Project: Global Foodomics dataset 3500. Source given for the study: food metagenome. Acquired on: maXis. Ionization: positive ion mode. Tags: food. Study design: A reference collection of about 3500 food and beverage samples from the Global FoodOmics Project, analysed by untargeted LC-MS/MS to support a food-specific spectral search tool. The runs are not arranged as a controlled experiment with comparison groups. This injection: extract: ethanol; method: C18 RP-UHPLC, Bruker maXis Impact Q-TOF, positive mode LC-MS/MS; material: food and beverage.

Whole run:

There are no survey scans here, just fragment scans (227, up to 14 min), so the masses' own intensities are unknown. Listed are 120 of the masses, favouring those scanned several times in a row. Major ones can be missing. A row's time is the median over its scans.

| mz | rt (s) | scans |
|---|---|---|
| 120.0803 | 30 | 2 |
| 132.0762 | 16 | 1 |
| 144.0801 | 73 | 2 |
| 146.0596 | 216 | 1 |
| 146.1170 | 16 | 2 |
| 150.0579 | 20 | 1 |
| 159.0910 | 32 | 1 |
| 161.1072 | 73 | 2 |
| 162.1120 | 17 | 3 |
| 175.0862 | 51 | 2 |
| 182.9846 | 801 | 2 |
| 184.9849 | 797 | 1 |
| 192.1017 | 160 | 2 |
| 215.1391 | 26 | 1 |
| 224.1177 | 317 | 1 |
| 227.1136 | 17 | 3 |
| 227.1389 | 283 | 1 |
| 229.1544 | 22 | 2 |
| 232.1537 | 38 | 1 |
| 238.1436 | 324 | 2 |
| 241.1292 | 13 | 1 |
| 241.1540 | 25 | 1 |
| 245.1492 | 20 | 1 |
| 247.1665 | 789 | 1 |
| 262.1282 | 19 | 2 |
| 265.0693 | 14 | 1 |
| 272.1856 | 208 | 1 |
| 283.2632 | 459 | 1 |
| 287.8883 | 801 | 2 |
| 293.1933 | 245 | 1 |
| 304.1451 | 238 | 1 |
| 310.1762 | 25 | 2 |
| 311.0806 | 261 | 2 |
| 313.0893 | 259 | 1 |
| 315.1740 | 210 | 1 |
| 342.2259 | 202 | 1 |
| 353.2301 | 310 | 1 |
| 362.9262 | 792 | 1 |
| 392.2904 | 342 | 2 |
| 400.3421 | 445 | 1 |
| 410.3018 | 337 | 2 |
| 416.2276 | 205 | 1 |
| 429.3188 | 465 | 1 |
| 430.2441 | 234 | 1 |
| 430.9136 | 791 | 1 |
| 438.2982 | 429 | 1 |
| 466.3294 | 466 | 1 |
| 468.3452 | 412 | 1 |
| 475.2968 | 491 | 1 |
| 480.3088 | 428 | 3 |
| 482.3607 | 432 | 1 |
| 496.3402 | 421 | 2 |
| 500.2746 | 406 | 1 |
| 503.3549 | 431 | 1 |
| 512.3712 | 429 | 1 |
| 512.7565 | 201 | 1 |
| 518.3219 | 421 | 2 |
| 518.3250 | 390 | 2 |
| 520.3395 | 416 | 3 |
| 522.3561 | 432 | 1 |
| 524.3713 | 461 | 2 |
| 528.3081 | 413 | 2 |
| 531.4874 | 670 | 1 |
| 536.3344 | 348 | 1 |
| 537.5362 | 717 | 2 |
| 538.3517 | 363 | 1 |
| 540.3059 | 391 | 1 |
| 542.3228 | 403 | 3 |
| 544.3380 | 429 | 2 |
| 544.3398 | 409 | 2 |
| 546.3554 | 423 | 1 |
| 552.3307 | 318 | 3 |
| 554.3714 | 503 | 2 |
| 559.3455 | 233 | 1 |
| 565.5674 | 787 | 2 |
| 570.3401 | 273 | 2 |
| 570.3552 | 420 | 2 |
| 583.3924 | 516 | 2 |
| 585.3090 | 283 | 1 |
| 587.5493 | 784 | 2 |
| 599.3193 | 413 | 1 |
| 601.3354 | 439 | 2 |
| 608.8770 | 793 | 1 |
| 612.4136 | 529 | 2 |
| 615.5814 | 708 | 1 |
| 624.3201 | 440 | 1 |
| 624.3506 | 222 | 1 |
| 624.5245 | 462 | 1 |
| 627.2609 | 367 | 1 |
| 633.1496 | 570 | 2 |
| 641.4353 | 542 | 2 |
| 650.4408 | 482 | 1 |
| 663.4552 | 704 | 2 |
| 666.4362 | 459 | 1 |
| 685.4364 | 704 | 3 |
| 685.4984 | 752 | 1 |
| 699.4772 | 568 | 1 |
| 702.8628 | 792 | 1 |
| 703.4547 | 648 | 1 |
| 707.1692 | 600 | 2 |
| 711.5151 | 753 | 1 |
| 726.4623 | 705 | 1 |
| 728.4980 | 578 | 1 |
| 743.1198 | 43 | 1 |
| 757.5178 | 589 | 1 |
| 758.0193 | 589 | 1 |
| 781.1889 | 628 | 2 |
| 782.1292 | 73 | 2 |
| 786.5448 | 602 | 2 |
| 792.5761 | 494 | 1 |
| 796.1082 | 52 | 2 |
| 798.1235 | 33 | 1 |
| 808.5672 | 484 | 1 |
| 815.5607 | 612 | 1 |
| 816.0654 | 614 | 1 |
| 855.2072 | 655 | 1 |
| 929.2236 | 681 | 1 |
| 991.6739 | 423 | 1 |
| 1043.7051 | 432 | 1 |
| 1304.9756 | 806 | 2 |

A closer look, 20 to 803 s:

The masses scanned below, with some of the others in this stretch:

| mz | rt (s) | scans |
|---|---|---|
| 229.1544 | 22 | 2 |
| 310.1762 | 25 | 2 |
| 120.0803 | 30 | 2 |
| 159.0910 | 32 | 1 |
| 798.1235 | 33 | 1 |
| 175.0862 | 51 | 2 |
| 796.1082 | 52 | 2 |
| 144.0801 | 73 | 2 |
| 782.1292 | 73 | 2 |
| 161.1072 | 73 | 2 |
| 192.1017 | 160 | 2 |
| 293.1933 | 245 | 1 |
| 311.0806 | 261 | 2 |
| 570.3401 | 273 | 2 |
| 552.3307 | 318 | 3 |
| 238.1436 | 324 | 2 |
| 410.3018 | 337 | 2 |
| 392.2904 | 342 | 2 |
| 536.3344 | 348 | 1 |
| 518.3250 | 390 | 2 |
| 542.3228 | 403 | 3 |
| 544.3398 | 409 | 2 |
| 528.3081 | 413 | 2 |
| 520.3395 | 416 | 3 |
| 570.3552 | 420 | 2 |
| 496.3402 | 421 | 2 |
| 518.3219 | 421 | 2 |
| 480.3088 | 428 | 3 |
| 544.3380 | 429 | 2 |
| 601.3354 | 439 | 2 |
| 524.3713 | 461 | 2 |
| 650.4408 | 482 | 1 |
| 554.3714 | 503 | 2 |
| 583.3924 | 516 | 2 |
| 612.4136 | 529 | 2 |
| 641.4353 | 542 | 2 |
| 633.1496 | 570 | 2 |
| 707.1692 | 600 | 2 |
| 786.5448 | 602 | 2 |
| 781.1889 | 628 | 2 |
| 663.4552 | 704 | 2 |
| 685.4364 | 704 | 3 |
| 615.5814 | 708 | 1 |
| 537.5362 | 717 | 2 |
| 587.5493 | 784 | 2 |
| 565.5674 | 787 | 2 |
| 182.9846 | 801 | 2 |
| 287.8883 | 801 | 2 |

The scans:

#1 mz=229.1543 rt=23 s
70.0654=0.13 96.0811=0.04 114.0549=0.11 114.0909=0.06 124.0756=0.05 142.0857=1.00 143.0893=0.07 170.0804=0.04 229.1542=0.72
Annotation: Tentatively Tmap, CC(C(=O)N1CCCC1C(=O)[O-])[N+](C)(C)C (C11H21N2O3, [M]+).
Fragment ions: 70.0654: C4H8N+ (loss of C7H13NO3); 96.0811: C6H10N+ (loss of C5H11NO3); 114.0549: C5H8NO2+ (loss of C6H13NO); 114.0909: C6H12NO+ (loss of C5H9NO2); 124.0756: C7H10NO+ (loss of C4H11NO2); 142.0857: C7H12NO2+ (loss of C4H9NO); 170.0804: C8H12NO3+ (loss of C3H9N); 229.1542: precursor
Candidates, with the chance of each: Tmap, CC(C(=O)N1CCCC1C(=O)[O-])[N+](C)(C)C as [M]+ 69%; C[N+](C)(C)CCC(=O)N1CCCC1C(=O)O as [M]+ (in silico) 3%; something else 28%

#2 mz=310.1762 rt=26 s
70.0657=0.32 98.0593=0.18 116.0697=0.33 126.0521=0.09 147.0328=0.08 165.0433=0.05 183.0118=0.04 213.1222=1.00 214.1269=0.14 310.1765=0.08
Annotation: Likely Pro-Pro-Pro, O=C(O)C1CCCN1C(=O)C1CCCN1C(=O)C1CCCN1 or a close isomer (C15H23N3O4, [M+H]+). Class: Polypeptides.
Fragment ions: 70.0657: C4H8N+; 98.0593: C5H8NO+; 116.0697: C5H10NO2+ (loss of C10H14N2O2); 213.1222: C10H17N2O3+ (loss of C5H7NO); 310.1765: precursor

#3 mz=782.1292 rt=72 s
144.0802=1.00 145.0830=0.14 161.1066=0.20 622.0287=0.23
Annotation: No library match. No formula scored well. Low-mass fragments fit 161.1066 C10H13N2+, 144.0802 C10H10N+.

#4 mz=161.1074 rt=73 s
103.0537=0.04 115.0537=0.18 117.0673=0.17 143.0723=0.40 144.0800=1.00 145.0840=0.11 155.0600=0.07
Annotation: Likely Tryptamine, NCCc1c[nH]c2ccccc12 (C10H12N2, [M+H]+). Class: Indoles and derivatives.
Fragment ions: 103.0537: C8H7+ (loss of C2H6N2); 115.0537: C9H7+ (loss of CH6N2); 143.0723: C10H9N+•; 144.0800: C10H10N+ (loss of NH3)
Candidates for C10H12N2 [M+H]+, with the chance of each: Tryptamine, NCCc1c[nH]c2ccccc12 83%; something else 17%

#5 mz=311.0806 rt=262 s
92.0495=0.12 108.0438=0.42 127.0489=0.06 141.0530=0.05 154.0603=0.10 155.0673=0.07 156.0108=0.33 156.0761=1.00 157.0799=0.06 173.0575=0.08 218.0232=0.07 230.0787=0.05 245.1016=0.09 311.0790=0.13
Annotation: Likely Sulfadimethoxine, COc1cc(NS(=O)(=O)c2ccc(N)cc2)nc(OC)n1 (C12H14N4O4S, [M+H]+). Class: Benzene and substituted derivatives.
Fragment ions: 92.0495: C6H6N+; 108.0438: C6H6NO+; 154.0603: C6H8N3O2+ (loss of C6H7NO2S); 156.0108: C6H6NO2S+ (loss of C6H9N3O2); 156.0761: C6H10N3O2+ (loss of C6H5NO2S); 218.0232: C6H8N3O4S+ (loss of C6H7N); 245.1016: C12H13N4O2+ (loss of H2O2S); 311.0790: precursor
Candidates for C12H14N4O4S [M+H]+, with the chance of each: Sulfadimethoxine, COc1cc(NS(=O)(=O)c2ccc(N)cc2)nc(OC)n1 79%; sulphamoprine, COc1cc(OC)nc(NS(=O)(=O)c2ccc(N)cc2)n1 9%; Sulfadoxine, COc1ncnc(NS(=O)(=O)c2ccc(N)cc2)c1OC 5%; something else 7%

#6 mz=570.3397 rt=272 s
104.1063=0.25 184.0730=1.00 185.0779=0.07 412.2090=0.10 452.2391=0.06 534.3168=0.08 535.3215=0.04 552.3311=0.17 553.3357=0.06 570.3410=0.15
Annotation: Tentatively the lipid LPC 18:1;O3 (C26H52NO10P, [M+H]+).
Fragment ions: 104.1063: C5H14NO+; 184.0730: C5H15NO4P+; 412.2090: C17H35NO8P+ (loss of C9H18O2); 452.2391: C20H39NO8P+ (loss of C6H14O2); 534.3168: C26H49NO8P+ (loss of 2 H2O); 570.3410: precursor

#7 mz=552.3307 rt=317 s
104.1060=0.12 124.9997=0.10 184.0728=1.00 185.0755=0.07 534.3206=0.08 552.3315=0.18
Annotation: Tentatively the lipid LPC 18:2;O2 (C26H50NO9P, [M+H]+).
Fragment ions: 104.1060: C5H14NO+; 124.9997: C2H6O4P+; 184.0728: C5H15NO4P+; 552.3315: precursor

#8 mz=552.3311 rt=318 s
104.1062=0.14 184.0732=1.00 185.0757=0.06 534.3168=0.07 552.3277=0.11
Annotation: Tentatively the lipid LPC 18:2;O2 (C26H50NO9P, [M+H]+).
Fragment ions: 104.1062: C5H14NO+; 184.0732: C5H15NO4P+; 534.3168: C26H49NO8P+ (loss of H2O); 552.3277: precursor

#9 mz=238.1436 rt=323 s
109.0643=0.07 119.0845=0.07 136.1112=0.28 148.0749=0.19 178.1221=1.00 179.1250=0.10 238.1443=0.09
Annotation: Ion C13H20NO3+, likely [M+H]+ of C13H19NO3; structure open.
Fragment ions: 109.0643: C7H9O+ (loss of C6H11NO2); 119.0845: C9H11+ (loss of C4H9NO3); 136.1112: C9H14N+ (loss of C4H6O3); 148.0749: C9H10NO+ (loss of C4H10O2); 178.1221: C11H16NO+ (loss of C2H4O2); 238.1443: precursor

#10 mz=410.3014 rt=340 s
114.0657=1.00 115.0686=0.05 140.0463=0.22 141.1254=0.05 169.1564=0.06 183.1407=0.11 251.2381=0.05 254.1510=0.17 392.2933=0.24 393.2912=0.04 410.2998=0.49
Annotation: Ion formula probably C22H40N3O4+. Another ion of the same compound would help confirm this.
Fragment ions: 114.0657: C4H8N3O+; 140.0463: C7H8O3+•; 254.1510: C14H22O4+•; 410.2998: precursor

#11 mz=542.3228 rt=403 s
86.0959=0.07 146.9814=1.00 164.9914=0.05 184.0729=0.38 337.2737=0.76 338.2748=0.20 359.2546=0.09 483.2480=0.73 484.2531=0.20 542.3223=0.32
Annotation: Ion C26H50NNaO7P+, likely [M+Na]+ of C26H50NO7P; structure open. Class: Glycerophospholipids.
Fragment ions: 86.0959: C5H12N+; 146.9814: C2H5NaO4P+; 164.9914: C2H7NaO5P+; 337.2737: C21H37O3+; 359.2546: C21H36NaO3+ (loss of C5H14NO4P); 483.2480: C23H41NaO7P+ (loss of C3H9N); 542.3223: precursor

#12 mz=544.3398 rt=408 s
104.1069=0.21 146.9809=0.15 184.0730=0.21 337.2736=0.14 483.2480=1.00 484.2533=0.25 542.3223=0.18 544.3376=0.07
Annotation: Composition C28H51NO7P+; not identified further. Much of the strong signal is not assigned to this ion.

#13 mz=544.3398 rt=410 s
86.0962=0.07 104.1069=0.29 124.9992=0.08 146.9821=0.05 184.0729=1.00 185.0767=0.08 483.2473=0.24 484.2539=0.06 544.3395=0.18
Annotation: Probably LPC 20:4, C28H50NO7P, as [M+H]+.
Fragment ions: 86.0962: C5H12N+; 104.1069: C5H14NO+; 124.9992: C2H6O4P+; 184.0729: C5H15NO4P+; 544.3395: precursor

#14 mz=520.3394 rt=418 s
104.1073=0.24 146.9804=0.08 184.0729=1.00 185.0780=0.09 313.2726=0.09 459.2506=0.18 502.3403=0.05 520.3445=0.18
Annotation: Tentatively the lipid LPC 18:2 (C26H50NO7P, [M+H]+).
Fragment ions: 104.1073: C5H14NO+; 184.0729: C5H15NO4P+; 313.2726: C19H37O3+; 520.3445: precursor

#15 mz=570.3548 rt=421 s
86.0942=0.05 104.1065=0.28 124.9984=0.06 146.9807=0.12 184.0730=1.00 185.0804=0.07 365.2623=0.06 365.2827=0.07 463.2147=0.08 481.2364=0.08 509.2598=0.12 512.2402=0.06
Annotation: Ion C30H53NO7P+, likely [M+H]+ of C30H52NO7P; structure open. Class: Glycerophospholipids. This scan alone may not settle the call.
Fragment ions: 104.1065: C5H14NO+; 184.0730: C5H15NO4P+; 185.0804: C9H13O4+

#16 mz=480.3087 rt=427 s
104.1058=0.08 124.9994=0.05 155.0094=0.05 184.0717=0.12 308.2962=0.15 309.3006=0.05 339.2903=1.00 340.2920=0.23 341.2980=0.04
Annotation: Composition C23H47NO7P+; not identified further. This scan alone may not settle the call.

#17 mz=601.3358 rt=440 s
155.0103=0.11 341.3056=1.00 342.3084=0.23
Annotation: Probably LPI 18:0, C27H53O12P, as [M+H]+.
Fragment ions: 155.0103: C3H8O5P+; 341.3056: C21H41O3+

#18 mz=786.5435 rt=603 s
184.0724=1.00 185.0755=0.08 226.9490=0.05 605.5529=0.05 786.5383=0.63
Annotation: Ion formula probably C46H77NO7P+. Another ion of the same compound would help confirm this.
Fragment ions: 184.0724: C5H15NO4P+; 786.5383: precursor

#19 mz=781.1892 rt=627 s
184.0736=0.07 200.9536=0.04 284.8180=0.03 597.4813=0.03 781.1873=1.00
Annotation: Likely siloxane background ion. This scan alone may not settle the call.

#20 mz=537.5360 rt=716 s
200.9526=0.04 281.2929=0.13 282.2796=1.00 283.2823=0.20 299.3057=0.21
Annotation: Tentatively N-[2-(hexadecanoylamino)ethyl]hexadecanamide, CCCCCCCCCCCCCCCC(=O)NCCNC(=O)CCCCCCCCCCCCCCC or a related isomer (C34H68N2O2, [M+H]+). Class: Fatty Acyls.
Fragment ions: 282.2796: C18H36NO+; 299.3057: C18H39N2O+

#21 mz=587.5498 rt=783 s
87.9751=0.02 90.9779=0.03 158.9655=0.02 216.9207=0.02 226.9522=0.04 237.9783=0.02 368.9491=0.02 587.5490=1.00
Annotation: Composition C36H72N2NaO2+; not identified further. Another ion of the same compound would help confirm this.

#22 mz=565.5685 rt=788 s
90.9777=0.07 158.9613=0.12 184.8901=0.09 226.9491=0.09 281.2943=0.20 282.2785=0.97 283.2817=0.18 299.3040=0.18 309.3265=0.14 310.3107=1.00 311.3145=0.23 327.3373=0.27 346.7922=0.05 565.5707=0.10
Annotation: Tentatively N-[2-(hexadecanoylamino)ethyl]octadecanamide, CCCCCCCCCCCCCCCCCC(=O)NCCNC(=O)CCCCCCCCCCCCCCC or a related isomer (C36H72N2O2, [M+H]+). Class: Fatty Acyls.
Fragment ions: 281.2943: C18H37N2+; 282.2785: C18H36NO+; 299.3040: C18H39N2O+; 309.3265: C20H41N2+; 310.3107: C20H40NO+; 327.3373: C20H43N2O+; 565.5707: precursor

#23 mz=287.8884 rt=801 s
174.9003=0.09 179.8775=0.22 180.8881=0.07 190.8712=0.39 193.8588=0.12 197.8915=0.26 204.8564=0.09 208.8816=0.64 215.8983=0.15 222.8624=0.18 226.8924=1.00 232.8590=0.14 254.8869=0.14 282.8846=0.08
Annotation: Likely inorganic or metal-containing ion.

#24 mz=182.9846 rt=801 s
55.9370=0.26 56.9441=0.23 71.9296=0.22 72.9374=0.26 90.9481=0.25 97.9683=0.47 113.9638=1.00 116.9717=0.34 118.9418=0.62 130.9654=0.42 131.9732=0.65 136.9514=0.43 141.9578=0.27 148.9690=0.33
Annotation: Likely inorganic or metal-containing ion.

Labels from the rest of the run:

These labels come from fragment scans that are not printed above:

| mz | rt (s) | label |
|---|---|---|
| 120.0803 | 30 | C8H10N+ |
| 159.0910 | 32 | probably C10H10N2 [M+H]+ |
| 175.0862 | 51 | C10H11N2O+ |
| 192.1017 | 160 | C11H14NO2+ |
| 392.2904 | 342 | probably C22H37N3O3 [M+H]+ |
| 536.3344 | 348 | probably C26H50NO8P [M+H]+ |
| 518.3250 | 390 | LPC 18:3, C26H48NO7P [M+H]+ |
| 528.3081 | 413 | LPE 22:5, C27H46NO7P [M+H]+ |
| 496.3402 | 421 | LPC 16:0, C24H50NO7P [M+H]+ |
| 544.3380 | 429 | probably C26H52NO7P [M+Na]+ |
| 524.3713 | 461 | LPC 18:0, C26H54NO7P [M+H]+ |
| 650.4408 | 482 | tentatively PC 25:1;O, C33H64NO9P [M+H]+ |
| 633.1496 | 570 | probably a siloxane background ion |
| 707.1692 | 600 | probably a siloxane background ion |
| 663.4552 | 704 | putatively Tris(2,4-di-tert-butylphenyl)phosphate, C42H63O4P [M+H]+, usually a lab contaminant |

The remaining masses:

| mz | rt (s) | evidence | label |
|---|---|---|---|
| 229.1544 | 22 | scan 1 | tentatively Tmap, C11H21N2O3 [M]+ |
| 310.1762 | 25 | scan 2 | likely Pro-Pro-Pro or an isomer, C15H23N3O4 [M+H]+ |
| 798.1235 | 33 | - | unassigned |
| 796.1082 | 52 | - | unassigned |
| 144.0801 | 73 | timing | probably [M+H-NH3]+ of the molecule that gives 161.1072 (likely Tryptamine) |
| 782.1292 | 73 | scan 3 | unassigned |
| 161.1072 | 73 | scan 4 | likely Tryptamine, C10H12N2 [M+H]+ |
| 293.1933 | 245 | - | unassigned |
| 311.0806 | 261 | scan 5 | likely Sulfadimethoxine, C12H14N4O4S [M+H]+, often an added standard |
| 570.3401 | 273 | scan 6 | tentatively LPC 18:1;O3, C26H52NO10P [M+H]+ |
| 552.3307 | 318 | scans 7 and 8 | tentatively LPC 18:2;O2, C26H50NO9P [M+H]+ |
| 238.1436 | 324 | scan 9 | probably C13H19NO3 [M+H]+ |
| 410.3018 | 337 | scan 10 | tentatively C22H40N3O4+ |
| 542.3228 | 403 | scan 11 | probably C26H50NO7P [M+Na]+ |
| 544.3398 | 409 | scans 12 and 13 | likely LPC 20:4, C28H50NO7P [M+H]+ |
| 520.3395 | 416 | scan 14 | tentatively LPC 18:2, C26H50NO7P [M+H]+ |
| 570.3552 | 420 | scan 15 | probably C30H52NO7P [M+H]+ |
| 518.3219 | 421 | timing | probably [M+Na]+ of the molecule that gives 496.3402 (LPC 16:0) |
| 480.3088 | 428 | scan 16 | probably C23H47NO7P+ |
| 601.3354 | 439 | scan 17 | likely LPI 18:0, C27H53O12P [M+H]+ |
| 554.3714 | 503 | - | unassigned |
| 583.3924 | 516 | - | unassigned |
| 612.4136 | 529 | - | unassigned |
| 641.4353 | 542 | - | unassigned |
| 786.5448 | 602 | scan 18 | tentatively C46H77NO7P+ |
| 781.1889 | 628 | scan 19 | probably a siloxane background ion |
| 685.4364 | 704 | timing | probably [M+Na]+ of the molecule that gives 663.4552 (putatively Tris(2,4-di-tert-butylphenyl)phosphate), usually a lab contaminant |
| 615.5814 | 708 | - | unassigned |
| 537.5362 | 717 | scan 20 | tentatively N-[2-(hexadecanoylamino)ethyl]hexadecanamide or an isomer, C34H68N2O2 [M+H]+, usually a lab contaminant |
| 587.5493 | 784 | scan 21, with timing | probably [M+Na]+ of the molecule that gives 565.5674 (tentatively N-[2-(hexadecanoylamino)ethyl]octadecanamide or an isomer), usually a lab contaminant |
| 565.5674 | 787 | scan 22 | tentatively N-[2-(hexadecanoylamino)ethyl]octadecanamide or an isomer, C36H72N2O2 [M+H]+, usually a lab contaminant |
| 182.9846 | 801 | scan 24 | probably an inorganic or metal-containing ion |
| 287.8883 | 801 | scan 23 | probably an inorganic or metal-containing ion |

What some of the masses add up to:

- At 73 s, 2 masses probably come from one molecule, likely Tryptamine (C10H12N2): 161.1072 [M+H]+ and 144.0801 [M+H-NH3]+.
- At 421 s, 2 masses probably come from one molecule, LPC 16:0 (C24H50NO7P): 496.3402 [M+H]+ and 518.3219 [M+Na]+.
- At 704 s, 2 masses probably come from one molecule, putatively Tris(2,4-di-tert-butylphenyl)phosphate (C42H63O4P), usually a lab contaminant: 663.4552 [M+H]+ and 685.4364 [M+Na]+.
- At 787 s, 2 masses probably come from one molecule, tentatively N-[2-(hexadecanoylamino)ethyl]octadecanamide or an isomer (C36H72N2O2), usually a lab contaminant: 565.5674 [M+H]+ and 587.5493 [M+Na]+.